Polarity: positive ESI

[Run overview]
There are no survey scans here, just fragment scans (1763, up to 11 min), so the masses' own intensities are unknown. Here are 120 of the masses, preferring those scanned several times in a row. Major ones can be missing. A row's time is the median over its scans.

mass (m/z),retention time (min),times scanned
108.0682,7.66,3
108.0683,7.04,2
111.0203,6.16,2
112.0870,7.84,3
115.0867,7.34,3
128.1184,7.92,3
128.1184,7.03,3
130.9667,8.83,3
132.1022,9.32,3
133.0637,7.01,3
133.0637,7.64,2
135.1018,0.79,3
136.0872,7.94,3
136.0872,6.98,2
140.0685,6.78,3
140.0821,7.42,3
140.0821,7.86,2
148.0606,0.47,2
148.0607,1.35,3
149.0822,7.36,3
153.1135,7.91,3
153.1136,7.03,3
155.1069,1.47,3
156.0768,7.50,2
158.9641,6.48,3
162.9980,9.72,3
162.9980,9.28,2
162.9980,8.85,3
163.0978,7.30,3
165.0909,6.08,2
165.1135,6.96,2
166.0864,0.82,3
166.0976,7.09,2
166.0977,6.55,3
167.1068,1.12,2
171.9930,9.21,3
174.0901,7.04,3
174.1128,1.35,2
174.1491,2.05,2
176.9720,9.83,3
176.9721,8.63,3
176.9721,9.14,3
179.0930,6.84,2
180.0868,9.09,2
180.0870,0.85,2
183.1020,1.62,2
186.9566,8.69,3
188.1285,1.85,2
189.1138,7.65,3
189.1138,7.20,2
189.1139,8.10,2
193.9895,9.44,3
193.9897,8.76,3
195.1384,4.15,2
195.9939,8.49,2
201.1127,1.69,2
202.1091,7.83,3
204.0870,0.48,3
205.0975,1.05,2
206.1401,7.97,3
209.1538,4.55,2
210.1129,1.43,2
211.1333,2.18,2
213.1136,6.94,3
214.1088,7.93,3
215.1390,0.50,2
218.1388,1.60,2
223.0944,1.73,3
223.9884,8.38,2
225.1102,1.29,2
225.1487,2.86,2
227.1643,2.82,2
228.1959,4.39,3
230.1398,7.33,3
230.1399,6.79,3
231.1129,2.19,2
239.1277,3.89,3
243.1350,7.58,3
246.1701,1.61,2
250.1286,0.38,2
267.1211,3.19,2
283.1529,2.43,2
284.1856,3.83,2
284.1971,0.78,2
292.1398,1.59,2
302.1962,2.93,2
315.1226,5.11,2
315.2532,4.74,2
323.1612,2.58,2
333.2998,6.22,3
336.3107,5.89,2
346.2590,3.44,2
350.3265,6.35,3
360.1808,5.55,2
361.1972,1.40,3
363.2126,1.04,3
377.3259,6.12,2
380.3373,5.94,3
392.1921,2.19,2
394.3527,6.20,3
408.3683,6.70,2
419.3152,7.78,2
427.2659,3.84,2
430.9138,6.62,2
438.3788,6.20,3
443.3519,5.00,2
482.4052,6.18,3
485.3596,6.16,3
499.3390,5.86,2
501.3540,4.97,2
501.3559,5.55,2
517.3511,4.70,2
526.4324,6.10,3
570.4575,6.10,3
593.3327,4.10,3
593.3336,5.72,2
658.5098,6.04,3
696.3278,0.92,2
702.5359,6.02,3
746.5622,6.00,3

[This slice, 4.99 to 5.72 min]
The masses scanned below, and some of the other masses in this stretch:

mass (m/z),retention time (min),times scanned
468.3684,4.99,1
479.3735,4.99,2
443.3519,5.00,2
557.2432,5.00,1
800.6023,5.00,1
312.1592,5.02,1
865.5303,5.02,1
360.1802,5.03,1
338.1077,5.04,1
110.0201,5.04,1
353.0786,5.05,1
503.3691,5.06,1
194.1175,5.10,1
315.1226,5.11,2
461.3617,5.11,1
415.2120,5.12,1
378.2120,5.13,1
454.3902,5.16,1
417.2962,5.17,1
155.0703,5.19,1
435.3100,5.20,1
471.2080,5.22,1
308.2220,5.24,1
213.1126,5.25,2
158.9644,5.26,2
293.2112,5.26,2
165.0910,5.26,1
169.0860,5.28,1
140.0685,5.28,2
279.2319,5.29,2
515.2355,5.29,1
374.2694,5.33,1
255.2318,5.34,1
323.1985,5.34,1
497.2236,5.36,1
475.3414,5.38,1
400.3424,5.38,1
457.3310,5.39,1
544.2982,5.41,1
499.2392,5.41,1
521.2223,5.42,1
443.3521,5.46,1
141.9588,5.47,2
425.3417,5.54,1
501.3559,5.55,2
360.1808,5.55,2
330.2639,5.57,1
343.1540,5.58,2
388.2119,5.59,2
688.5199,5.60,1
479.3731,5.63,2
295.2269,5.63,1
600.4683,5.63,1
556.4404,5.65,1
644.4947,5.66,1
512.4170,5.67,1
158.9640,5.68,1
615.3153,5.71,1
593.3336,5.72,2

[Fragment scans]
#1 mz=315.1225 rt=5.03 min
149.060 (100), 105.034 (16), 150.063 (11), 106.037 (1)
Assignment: Fragment formulas: 149.060 C9H9O2+, 105.034 C7H5O+. [M+H]+ of C18H18O5, probably Diethylene glycol dibenzoate, O=C(OCCOCCOC(=O)c1ccccc1)c1ccccc1.
Possible structures for C18H18O5 [M+H]+ (probability): Diethylene glycol dibenzoate, O=C(OCCOCCOC(=O)c1ccccc1)c1ccccc1 0.84; none of these 0.16

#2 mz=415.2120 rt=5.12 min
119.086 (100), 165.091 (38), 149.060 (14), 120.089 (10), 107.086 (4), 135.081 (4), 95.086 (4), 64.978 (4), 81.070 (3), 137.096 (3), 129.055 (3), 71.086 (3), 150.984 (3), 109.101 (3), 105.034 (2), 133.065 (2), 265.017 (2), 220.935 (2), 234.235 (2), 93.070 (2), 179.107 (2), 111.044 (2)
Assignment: C24H31O6+; most likely C24H30O6 as [M+H]+. No structure assigned.
Possible structures for C24H30O6 [M+H]+ (probability): Dimethyldibenzylidene sorbitol, Cc1ccc(C2OC3COC(c4ccc(C)c(C)c4)OC3C(C(O)CO)O2)cc1C 0.22; Austinoneol, C=C1C2(C)CC3=C(C)C4(C=CC(=O)OC4(C)C)CCC3(C)C1(C(=O)OC)C(=O)C2O 0.09; CC1(C)CCCC2(C)C1C(OC(=O)c1ccccc1)C=C(C=O)C2(O)C1OCCO1 0.03; CCc1ccc(C2OC3COC(c4ccc(CC)cc4)OC3C(C(O)CO)O2)cc1 0.03; none of these 0.63

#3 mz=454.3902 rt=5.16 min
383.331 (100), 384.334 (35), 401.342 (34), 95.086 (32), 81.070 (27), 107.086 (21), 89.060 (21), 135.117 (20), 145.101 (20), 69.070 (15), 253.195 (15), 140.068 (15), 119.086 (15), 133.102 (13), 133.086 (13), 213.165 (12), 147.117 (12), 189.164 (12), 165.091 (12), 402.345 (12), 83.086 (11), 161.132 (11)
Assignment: Assigned product ions: 401.342 C27H45O2+, 383.331 C27H43O+. [M+NH4]+ of C27H48O4; probably 5beta-cholestane-3alpha,7alpha,12alpha,26-tetrol, CC(CO)CCCC(C)C1CCC2C3C(O)CC4CC(O)CCC4(C)C3CC(O)C12C or a near isomer.
Possible structures for C27H48O4 [M+NH4]+ (probability): 5beta-cholestane-3alpha,7alpha,12alpha,26-tetrol, CC(CO)CCCC(C)C1CCC2C3C(O)CC4CC(O)CCC4(C)C3CC(O)C12C 0.40; 5beta-Cholestane-3alpha,7alpha,12alpha,23-tetrol, CC(C)CC(O)CC(C)C1CCC2C3C(O)CC4CC(O)CCC4(C)C3CC(O)C12C 0.05; Cholestane-3,7,12,25-tetrol, CC(CCCC(C)(C)O)C1CCC2C3C(O)CC4CC(O)CCC4(C)C3CC(O)C12C 0.04; 5alpha-Cholestane-3alpha,7alpha,16alpha,26-tetrol, CC(CO)CCCC(C)C1C(O)CC2C3C(O)CC4CC(O)CCC4(C)C3CCC21C 0.04; 5beta-cholestane-3alpha,7alpha,12alpha,24-tetrol, CC(C)C(O)CCC(C)C1CCC2C3C(O)CC4CC(O)CCC4(C)C3CC(O)C12C 0.03; none of these 0.44

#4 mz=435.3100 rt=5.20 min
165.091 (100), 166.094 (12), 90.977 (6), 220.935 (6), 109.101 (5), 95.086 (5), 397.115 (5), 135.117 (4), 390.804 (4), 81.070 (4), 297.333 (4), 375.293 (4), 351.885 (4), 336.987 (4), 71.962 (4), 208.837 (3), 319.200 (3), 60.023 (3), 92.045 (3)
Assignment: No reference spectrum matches. Formula candidates: C26H43O5+, score 0.24. By mass alone: 109.101 C8H13+, 95.086 C7H11+.

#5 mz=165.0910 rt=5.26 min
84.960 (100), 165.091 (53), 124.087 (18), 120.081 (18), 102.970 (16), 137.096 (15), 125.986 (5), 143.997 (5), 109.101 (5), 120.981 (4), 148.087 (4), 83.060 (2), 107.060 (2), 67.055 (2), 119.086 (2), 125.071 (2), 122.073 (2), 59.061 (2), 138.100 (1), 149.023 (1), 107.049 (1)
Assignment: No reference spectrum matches. No confident formula. Precursor loses CO to 137.096. By mass alone: 137.096 C9H13O+, 124.087 C6H10N3+, 120.081 C8H10N+. Possible markers: 120.081 (phenylalanine immonium).

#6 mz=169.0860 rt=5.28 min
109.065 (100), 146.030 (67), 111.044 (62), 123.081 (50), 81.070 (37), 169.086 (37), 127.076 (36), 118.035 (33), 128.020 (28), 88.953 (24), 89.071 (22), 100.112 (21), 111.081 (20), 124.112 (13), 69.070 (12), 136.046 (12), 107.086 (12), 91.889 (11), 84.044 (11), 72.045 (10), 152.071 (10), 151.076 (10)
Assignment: C9H13O3+; most likely C9H12O3 as [M+H]+. No structure assigned.
Possible structures for C9H12O3 [M+H]+ (probability): 3,5-dimethyl-5-(2-oxopropyl)furan-2-one, CC(=O)CC1(C)C=C(C)C(=O)O1 0.19; 3-methyl-2-(3-oxobutyl)-2H-furan-5-one, CC(=O)CCC1OC(=O)C=C1C 0.08; CC(=O)CCC1=C(C)COC1=O (in silico) 0.07; CC(=O)CC1OC(=O)C(C)=C1C (in silico) 0.03; none of these 0.63

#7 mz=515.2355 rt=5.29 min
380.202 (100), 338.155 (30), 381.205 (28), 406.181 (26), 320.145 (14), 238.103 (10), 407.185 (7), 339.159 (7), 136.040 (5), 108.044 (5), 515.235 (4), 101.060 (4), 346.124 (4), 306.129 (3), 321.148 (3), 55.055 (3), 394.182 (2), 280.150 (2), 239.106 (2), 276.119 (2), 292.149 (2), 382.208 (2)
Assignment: Fragment formulas: 238.103 C16H13FN+, 108.044 C6H6NO+. C31H32FN2O4+; most likely C31H31FN2O4 as [M+H]+. No structure assigned.
Possible structures for C31H31FN2O4 [M+H]+ (probability): CC(C)c1c(C(=O)Nc2ccc(O)cc2)c(-c2ccccc2)c(-c2ccc(F)cc2)n1CCCCC(=O)O (in silico) 0.16; none of these 0.84

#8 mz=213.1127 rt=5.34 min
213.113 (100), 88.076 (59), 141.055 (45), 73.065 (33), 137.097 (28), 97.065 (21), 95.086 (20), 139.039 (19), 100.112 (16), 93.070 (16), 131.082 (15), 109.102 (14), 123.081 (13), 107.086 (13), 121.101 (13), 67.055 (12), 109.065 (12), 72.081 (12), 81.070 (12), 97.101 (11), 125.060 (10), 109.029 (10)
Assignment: Fragments: 141.055 C7H9O3+, 137.097 C9H13O+, 73.065 C4H9O+. Tentative composition C11H17O4+.

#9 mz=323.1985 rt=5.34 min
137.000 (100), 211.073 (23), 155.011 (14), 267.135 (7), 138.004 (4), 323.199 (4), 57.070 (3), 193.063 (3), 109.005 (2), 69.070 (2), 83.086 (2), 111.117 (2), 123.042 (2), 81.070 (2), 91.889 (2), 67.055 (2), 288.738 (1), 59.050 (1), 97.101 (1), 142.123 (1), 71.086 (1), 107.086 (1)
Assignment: Assigned ions: 267.135 C11H24O5P+, 211.073 C7H16O5P+, 155.011 C3H8O5P+, 137.000 C3H6O4P+. [M+H]+ of C15H31O5P, probably butyl 3-dibutoxyphosphorylpropanoate, CCCCOC(=O)CCP(=O)(OCCCC)OCCCC.
Possible structures for C15H31O5P [M+H]+ (probability): butyl 3-dibutoxyphosphorylpropanoate, CCCCOC(=O)CCP(=O)(OCCCC)OCCCC 0.72; none of these 0.28

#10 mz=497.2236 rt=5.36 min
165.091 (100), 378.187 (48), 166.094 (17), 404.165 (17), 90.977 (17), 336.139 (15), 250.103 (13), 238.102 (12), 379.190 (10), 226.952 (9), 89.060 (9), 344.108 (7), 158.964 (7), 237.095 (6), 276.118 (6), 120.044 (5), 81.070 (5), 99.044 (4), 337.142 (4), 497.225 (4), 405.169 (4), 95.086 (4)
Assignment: C31H30FN2O3+; most likely C31H29FN2O3 as [M+H]+. No structure assigned. A better scan would help confirm this.

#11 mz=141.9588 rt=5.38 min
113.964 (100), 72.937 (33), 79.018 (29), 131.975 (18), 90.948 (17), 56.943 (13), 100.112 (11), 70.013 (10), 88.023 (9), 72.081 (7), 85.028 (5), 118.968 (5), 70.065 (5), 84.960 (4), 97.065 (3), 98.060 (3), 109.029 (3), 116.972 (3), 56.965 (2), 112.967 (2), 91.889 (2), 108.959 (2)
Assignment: Likely inorganic or metal-containing ion.

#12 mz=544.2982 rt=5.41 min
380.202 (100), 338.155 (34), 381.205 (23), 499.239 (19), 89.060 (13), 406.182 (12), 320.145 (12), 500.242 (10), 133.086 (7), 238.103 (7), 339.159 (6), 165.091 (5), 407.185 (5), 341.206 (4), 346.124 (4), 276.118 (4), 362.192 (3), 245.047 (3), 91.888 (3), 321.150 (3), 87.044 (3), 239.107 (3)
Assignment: Tentative composition C24H42N5O9+. The call may need more than this one scan.
Possible structures for C24H41N5O9 [M+H]+ (probability): CC(C)C(N)C(=O)NC(C(=O)NC(C(=O)N1CCCC1C(=O)NC(CCC(=O)O)C(=O)O)C(C)O)C(C)C (in silico) 0.10; none of these 0.90

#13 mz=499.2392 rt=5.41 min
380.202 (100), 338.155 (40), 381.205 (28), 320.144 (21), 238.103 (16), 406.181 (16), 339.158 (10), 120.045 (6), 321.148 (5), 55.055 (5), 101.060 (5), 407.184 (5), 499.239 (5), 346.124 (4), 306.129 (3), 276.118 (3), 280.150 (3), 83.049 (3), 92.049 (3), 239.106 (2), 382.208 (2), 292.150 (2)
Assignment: Peaks explained: 238.103 C16H13FN+, 120.045 C7H6NO+. [M+H]+ of C31H31FN2O3, probably CC(C)c1c(C(=O)Nc2ccccc2)c(-c2ccccc2)c(-c2ccc(F)cc2)n1CCCCC(=O)O.
Possible structures for C31H31FN2O3 [M+H]+ (probability): CC(C)c1c(C(=O)Nc2ccccc2)c(-c2ccccc2)c(-c2ccc(F)cc2)n1CCCCC(=O)O 0.74; none of these 0.26

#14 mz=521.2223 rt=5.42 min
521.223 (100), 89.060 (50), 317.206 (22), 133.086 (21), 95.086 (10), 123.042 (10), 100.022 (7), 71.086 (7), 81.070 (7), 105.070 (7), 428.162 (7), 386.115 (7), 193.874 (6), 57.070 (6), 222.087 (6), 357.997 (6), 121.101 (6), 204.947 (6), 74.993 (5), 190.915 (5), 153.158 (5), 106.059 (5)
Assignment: Elutes with scan 13, and the two masses fit one molecule, C31H31FN2O3, as [M+H]+ there and [M+Na]+ here. From this scan alone: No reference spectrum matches. No confident formula. By mass alone: 133.086 C6H13O3+, 95.086 C7H11+, 89.060 C4H9O2+, 81.070 C6H9+, 71.086 C5H11+. Possible markers: 133.086 (polyethylene glycol unit), 89.060 (polyethylene glycol unit).

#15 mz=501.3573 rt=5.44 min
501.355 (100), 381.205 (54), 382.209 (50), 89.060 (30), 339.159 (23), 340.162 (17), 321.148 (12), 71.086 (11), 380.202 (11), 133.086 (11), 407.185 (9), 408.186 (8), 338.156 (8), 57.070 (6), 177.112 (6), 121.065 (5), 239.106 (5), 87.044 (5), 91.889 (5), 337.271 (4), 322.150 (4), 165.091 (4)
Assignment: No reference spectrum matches. No confident formula. By mass alone: 133.086 C6H13O3+, 121.065 C8H9O+, 89.060 C4H9O2+, 71.086 C5H11+, 57.070 C4H9+. Possible markers: 133.086 (polyethylene glycol unit), 89.060 (polyethylene glycol unit).

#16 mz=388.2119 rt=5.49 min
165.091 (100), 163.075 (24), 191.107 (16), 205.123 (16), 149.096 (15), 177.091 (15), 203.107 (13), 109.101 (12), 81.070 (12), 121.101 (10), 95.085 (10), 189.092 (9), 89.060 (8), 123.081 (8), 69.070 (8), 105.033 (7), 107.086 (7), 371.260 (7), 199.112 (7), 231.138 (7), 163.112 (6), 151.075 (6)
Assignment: Assigned product ions: 205.123 C13H17O2+, 191.107 C12H15O2+, 165.091 C10H13O2+, 163.075 C10H11O2+. C22H30NO5+; most likely C22H26O5 as [M+NH4]+. No structure assigned.

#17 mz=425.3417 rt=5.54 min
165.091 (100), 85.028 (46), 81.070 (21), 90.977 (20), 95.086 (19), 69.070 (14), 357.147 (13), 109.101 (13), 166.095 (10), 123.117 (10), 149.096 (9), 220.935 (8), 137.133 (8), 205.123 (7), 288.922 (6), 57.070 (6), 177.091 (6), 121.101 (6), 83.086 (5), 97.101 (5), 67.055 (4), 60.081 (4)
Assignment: Fragments: 165.091 C10H13O2+, 109.101 C8H13+, 95.086 C7H11+, 85.028 C4H5O2+, 81.070 C6H9+, 69.070 C5H9+. C29H45O2+; most likely C29H44O2 as [M+H]+. No structure assigned.
Possible structures for C29H44O2 [M+H]+ (probability): alpha-Tocotrienol, CC(C)=CCCC(C)=CCCC(C)=CCCC1(C)CCc2c(C)c(O)c(C)c(C)c2O1 0.43; C=C(CCC=C(C)CCC=C(C)CCC=C(C)C)CCc1c(C)c(O)c(C)c(C)c1O 0.09; C=CC(=C(C)CCC=C(C)CCCC(C)C)C1(C)CCc2c(C)c(O)c(C)c(C)c2O1 0.03; none of these 0.45

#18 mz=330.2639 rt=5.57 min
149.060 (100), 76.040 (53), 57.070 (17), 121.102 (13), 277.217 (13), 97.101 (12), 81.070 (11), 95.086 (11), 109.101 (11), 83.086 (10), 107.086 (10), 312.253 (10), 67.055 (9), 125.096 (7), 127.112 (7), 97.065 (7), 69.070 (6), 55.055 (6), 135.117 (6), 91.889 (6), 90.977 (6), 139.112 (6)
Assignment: Fragments: 149.060 C9H9O2+, 76.040 C2H6NO2+, 57.070 C4H9+. C18H36NO4+; most likely C18H35NO4 as [M+H]+. No structure assigned.
Possible structures for C18H35NO4 [M+H]+ (probability): 3-hydroxyhexadecanoyl glycine, CCCCCCCCCCCCCC(O)CC(=O)NCC(=O)O 0.28; none of these 0.72

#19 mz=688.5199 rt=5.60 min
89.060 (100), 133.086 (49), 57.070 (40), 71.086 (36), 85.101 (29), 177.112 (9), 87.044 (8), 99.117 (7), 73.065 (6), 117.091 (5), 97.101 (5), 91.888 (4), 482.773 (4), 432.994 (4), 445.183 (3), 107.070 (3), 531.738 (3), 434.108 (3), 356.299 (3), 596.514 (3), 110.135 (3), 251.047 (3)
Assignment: Peaks explained: 133.086 C6H13O3+, 89.060 C4H9O2+, 71.086 C5H11+, 57.070 C4H9+. [M+NH4]+ of C34H70O12; a weak lead is CCCCCCCCCCCCOCCOCCOCCOCCOCCOCCOCCOCCOCCOCCOCCO or something close to it.

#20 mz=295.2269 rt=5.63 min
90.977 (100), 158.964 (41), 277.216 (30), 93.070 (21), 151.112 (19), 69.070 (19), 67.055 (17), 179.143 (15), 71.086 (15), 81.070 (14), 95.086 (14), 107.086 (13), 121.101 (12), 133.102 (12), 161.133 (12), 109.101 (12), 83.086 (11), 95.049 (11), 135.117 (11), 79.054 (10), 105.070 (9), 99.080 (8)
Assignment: C18H31O3+; most likely C18H30O3 as [M+H]+. No structure assigned.

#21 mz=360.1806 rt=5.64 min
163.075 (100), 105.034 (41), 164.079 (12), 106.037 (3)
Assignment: Fragments: 163.075 C10H11O2+, 105.034 C7H5O+. [M+NH4]+ of C20H22O5; best candidate, uncertain: Di(propylene glycol) dibenzoate, CC(COCC(C)OC(=O)c1ccccc1)OC(=O)c1ccccc1.
Possible structures for C20H22O5 [M+NH4]+ (probability): Di(propylene glycol) dibenzoate, CC(COCC(C)OC(=O)c1ccccc1)OC(=O)c1ccccc1 0.63; 2-(2-benzoyloxypropoxy)propyl benzoate, CC(COC(=O)c1ccccc1)OCC(C)OC(=O)c1ccccc1 0.14; 2-(1-benzoyloxypropan-2-yloxy)propyl benzoate, CC(COC(=O)c1ccccc1)OC(C)COC(=O)c1ccccc1 0.06; 3-(3-benzoyloxypropoxy)propyl benzoate, O=C(OCCCOCCCOC(=O)c1ccccc1)c1ccccc1 0.04; none of these 0.13

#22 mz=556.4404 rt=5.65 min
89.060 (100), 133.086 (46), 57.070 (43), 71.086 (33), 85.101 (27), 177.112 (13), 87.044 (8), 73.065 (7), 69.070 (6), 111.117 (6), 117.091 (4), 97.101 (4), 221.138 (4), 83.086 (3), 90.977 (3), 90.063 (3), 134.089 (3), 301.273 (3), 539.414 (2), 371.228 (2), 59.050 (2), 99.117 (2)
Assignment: Fragments: 133.086 C6H13O3+, 89.060 C4H9O2+. [M+NH4]+ of C28H58O9; probably Octaethylene glycol monododecyl ether, CCCCCCCCCCCCOCCOCCOCCOCCOCCOCCOCCOCCO or a near isomer.

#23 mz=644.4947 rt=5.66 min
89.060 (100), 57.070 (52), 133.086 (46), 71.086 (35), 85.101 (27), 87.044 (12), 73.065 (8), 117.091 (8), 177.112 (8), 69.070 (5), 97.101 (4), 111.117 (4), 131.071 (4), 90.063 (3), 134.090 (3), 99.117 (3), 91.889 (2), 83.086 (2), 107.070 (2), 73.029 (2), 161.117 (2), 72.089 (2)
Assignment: Assigned ions: 133.086 C6H13O3+, 89.060 C4H9O2+, 71.086 C5H11+, 57.070 C4H9+. [M+NH4]+ of C32H66O11; a weak lead is CCCCCCCCCCCCOCCOCCOCCOCCOCCOCCOCCOCCOCCOCCO or something close to it. Class: Organooxygen compounds.

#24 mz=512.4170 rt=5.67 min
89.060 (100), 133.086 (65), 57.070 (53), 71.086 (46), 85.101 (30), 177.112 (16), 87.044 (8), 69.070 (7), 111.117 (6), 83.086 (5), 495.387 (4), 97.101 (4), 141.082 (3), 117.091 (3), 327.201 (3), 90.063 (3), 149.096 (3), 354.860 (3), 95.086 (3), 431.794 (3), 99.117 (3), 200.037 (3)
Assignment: Assigned product ions: 177.112 C8H17O4+, 133.086 C6H13O3+, 89.060 C4H9O2+, 85.101 C6H13+, 71.086 C5H11+, 57.070 C4H9+. [M+NH4]+ of C26H54O8; a weak lead is Dodecylheptaglycol, CCCCCCCCCCCCOCCOCCOCCOCCOCCOCCOCCO or something close to it.

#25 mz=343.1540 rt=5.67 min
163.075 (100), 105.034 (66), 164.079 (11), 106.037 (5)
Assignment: Elutes with scan 21, and together they fit one molecule, C20H22O5, as [M+NH4]+ there and [M+H]+ here. Assigned product ions: 163.075 C10H11O2+, 105.034 C7H5O+. [M+H]+ of C20H22O5; best candidate, uncertain: Di(propylene glycol) dibenzoate, CC(COCC(C)OC(=O)c1ccccc1)OC(=O)c1ccccc1.
Possible structures for C20H22O5 [M+H]+ (probability): Di(propylene glycol) dibenzoate, CC(COCC(C)OC(=O)c1ccccc1)OC(=O)c1ccccc1 0.61; 2-(2-benzoyloxypropoxy)propyl benzoate, CC(COC(=O)c1ccccc1)OCC(C)OC(=O)c1ccccc1 0.11; 3-(3-benzoyloxypropoxy)propyl benzoate, O=C(OCCCOCCCOC(=O)c1ccccc1)c1ccccc1 0.10; 2-(1-benzoyloxypropan-2-yloxy)propyl benzoate, CC(COC(=O)c1ccccc1)OC(C)COC(=O)c1ccccc1 0.09; none of these 0.09

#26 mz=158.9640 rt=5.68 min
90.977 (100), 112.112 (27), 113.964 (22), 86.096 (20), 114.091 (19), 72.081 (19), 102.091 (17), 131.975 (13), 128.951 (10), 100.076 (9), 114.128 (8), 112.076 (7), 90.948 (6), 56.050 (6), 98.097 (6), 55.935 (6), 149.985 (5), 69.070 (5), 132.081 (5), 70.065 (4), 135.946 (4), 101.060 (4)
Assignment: Likely salt cluster ion. A better scan would help confirm this.

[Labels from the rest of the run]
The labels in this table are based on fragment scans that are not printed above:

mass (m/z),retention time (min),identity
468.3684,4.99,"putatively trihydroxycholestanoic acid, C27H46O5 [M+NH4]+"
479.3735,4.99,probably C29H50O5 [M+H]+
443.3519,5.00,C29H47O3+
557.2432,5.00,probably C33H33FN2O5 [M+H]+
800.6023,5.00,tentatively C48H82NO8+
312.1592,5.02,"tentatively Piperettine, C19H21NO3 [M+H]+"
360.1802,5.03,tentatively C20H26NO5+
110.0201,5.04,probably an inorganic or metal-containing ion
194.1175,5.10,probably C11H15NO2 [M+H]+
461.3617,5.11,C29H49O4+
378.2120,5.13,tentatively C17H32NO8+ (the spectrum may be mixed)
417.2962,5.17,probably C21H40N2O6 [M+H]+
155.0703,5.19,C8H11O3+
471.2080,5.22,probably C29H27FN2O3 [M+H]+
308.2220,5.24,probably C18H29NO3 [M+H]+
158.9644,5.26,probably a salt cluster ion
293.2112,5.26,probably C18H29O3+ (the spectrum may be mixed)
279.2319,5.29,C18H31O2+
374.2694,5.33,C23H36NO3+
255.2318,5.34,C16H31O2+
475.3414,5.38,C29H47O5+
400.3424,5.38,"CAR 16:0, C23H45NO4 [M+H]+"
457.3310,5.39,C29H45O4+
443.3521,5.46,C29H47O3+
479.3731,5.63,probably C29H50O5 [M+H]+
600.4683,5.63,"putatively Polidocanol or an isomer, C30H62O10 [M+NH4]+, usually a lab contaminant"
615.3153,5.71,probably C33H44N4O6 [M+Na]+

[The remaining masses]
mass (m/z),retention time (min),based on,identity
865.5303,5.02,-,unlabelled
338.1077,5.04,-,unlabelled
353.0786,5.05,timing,"probably [M+K]+ of the molecule that gives 315.1226 (likely Diethylene glycol dibenzoate), usually a lab contaminant"
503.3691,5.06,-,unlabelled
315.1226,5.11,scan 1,"likely Diethylene glycol dibenzoate, C18H18O5 [M+H]+, usually a lab contaminant"
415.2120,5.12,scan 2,probably C24H30O6 [M+H]+
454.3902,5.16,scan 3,"likely 5beta-cholestane-3alpha,7alpha,12alpha,26-tetrol or an isomer, C27H48O4 [M+NH4]+"
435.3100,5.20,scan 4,unlabelled
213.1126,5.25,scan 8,tentatively C11H17O4+
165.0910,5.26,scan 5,unlabelled
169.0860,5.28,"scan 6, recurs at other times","probably C9H12O3 [M+H]+ (perhaps background, or a peak's tail)"
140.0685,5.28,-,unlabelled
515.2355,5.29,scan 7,probably C31H31FN2O4 [M+H]+
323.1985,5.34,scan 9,"likely butyl 3-dibutoxyphosphorylpropanoate, C15H31O5P [M+H]+, usually a lab contaminant"
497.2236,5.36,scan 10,probably C31H29FN2O3 [M+H]+
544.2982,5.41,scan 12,tentatively C24H42N5O9+
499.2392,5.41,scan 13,"likely CC(C)c1c(C(=O)Nc2ccccc2)c(-c2ccccc2)c(-c2ccc(F)cc2)n1CCCCC(=O)O, C31H31FN2O3 [M+H]+"
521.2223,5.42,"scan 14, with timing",probably [M+Na]+ of the molecule that gives 499.2392 (C31H31FN2O3)
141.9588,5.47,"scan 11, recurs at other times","probably an inorganic or metal-containing ion (perhaps background, or a peak's tail)"
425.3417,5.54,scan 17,probably C29H44O2 [M+H]+
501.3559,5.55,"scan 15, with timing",probably [M+Na]+ of the molecule that gives 479.3731 (C29H50O5)
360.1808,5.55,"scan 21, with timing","probably [M+NH4]+ of the molecule that gives 343.1540 (tentatively Di(propylene glycol) dibenzoate), usually a lab contaminant"
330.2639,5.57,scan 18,probably C18H35NO4 [M+H]+
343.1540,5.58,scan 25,"tentatively Di(propylene glycol) dibenzoate, C20H22O5 [M+H]+, usually a lab contaminant"
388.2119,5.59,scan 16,probably C22H26O5 [M+NH4]+
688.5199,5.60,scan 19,"tentatively CCCCCCCCCCCCOCCOCCOCCOCCOCCOCCOCCOCCOCCOCCOCCO or an isomer, C34H70O12 [M+NH4]+, usually a lab contaminant"
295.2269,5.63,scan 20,probably C18H30O3 [M+H]+
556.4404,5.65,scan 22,"likely Octaethylene glycol monododecyl ether or an isomer, C28H58O9 [M+NH4]+, usually a lab contaminant"
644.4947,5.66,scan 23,"tentatively CCCCCCCCCCCCOCCOCCOCCOCCOCCOCCOCCOCCOCCOCCO or an isomer, C32H66O11 [M+NH4]+, usually a lab contaminant"
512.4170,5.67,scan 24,"tentatively Dodecylheptaglycol or an isomer, C26H54O8 [M+NH4]+, usually a lab contaminant"
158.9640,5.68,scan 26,probably a salt cluster ion
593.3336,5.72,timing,probably [M+H]+ of the molecule that gives 615.3153 (C33H44N4O6)

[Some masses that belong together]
- At 5.11 min, 2 masses probably come from one molecule, likely Diethylene glycol dibenzoate (C18H18O5), usually a lab contaminant: 315.1226 [M+H]+ and 353.0786 [M+K]+.
- At 5.41 min, 2 masses probably come from one molecule, likely CC(C)c1c(C(=O)Nc2ccccc2)c(-c2ccccc2)c(-c2ccc(F)cc2)n1CCCCC(=O)O (C31H31FN2O3): 499.2392 [M+H]+ and 521.2223 [M+Na]+.
- At 5.58 min, 2 masses probably come from one molecule, tentatively Di(propylene glycol) dibenzoate (C20H22O5), usually a lab contaminant: 343.1540 [M+H]+ and 360.1808 [M+NH4]+.
- At 5.63 min, 2 masses probably come from one molecule, C29H50O5: 479.3731 [M+H]+ and 501.3559 [M+Na]+.
- At 5.71 min, 2 masses probably come from one molecule, C33H44N4O6: 615.3153 [M+Na]+ and 593.3336 [M+H]+.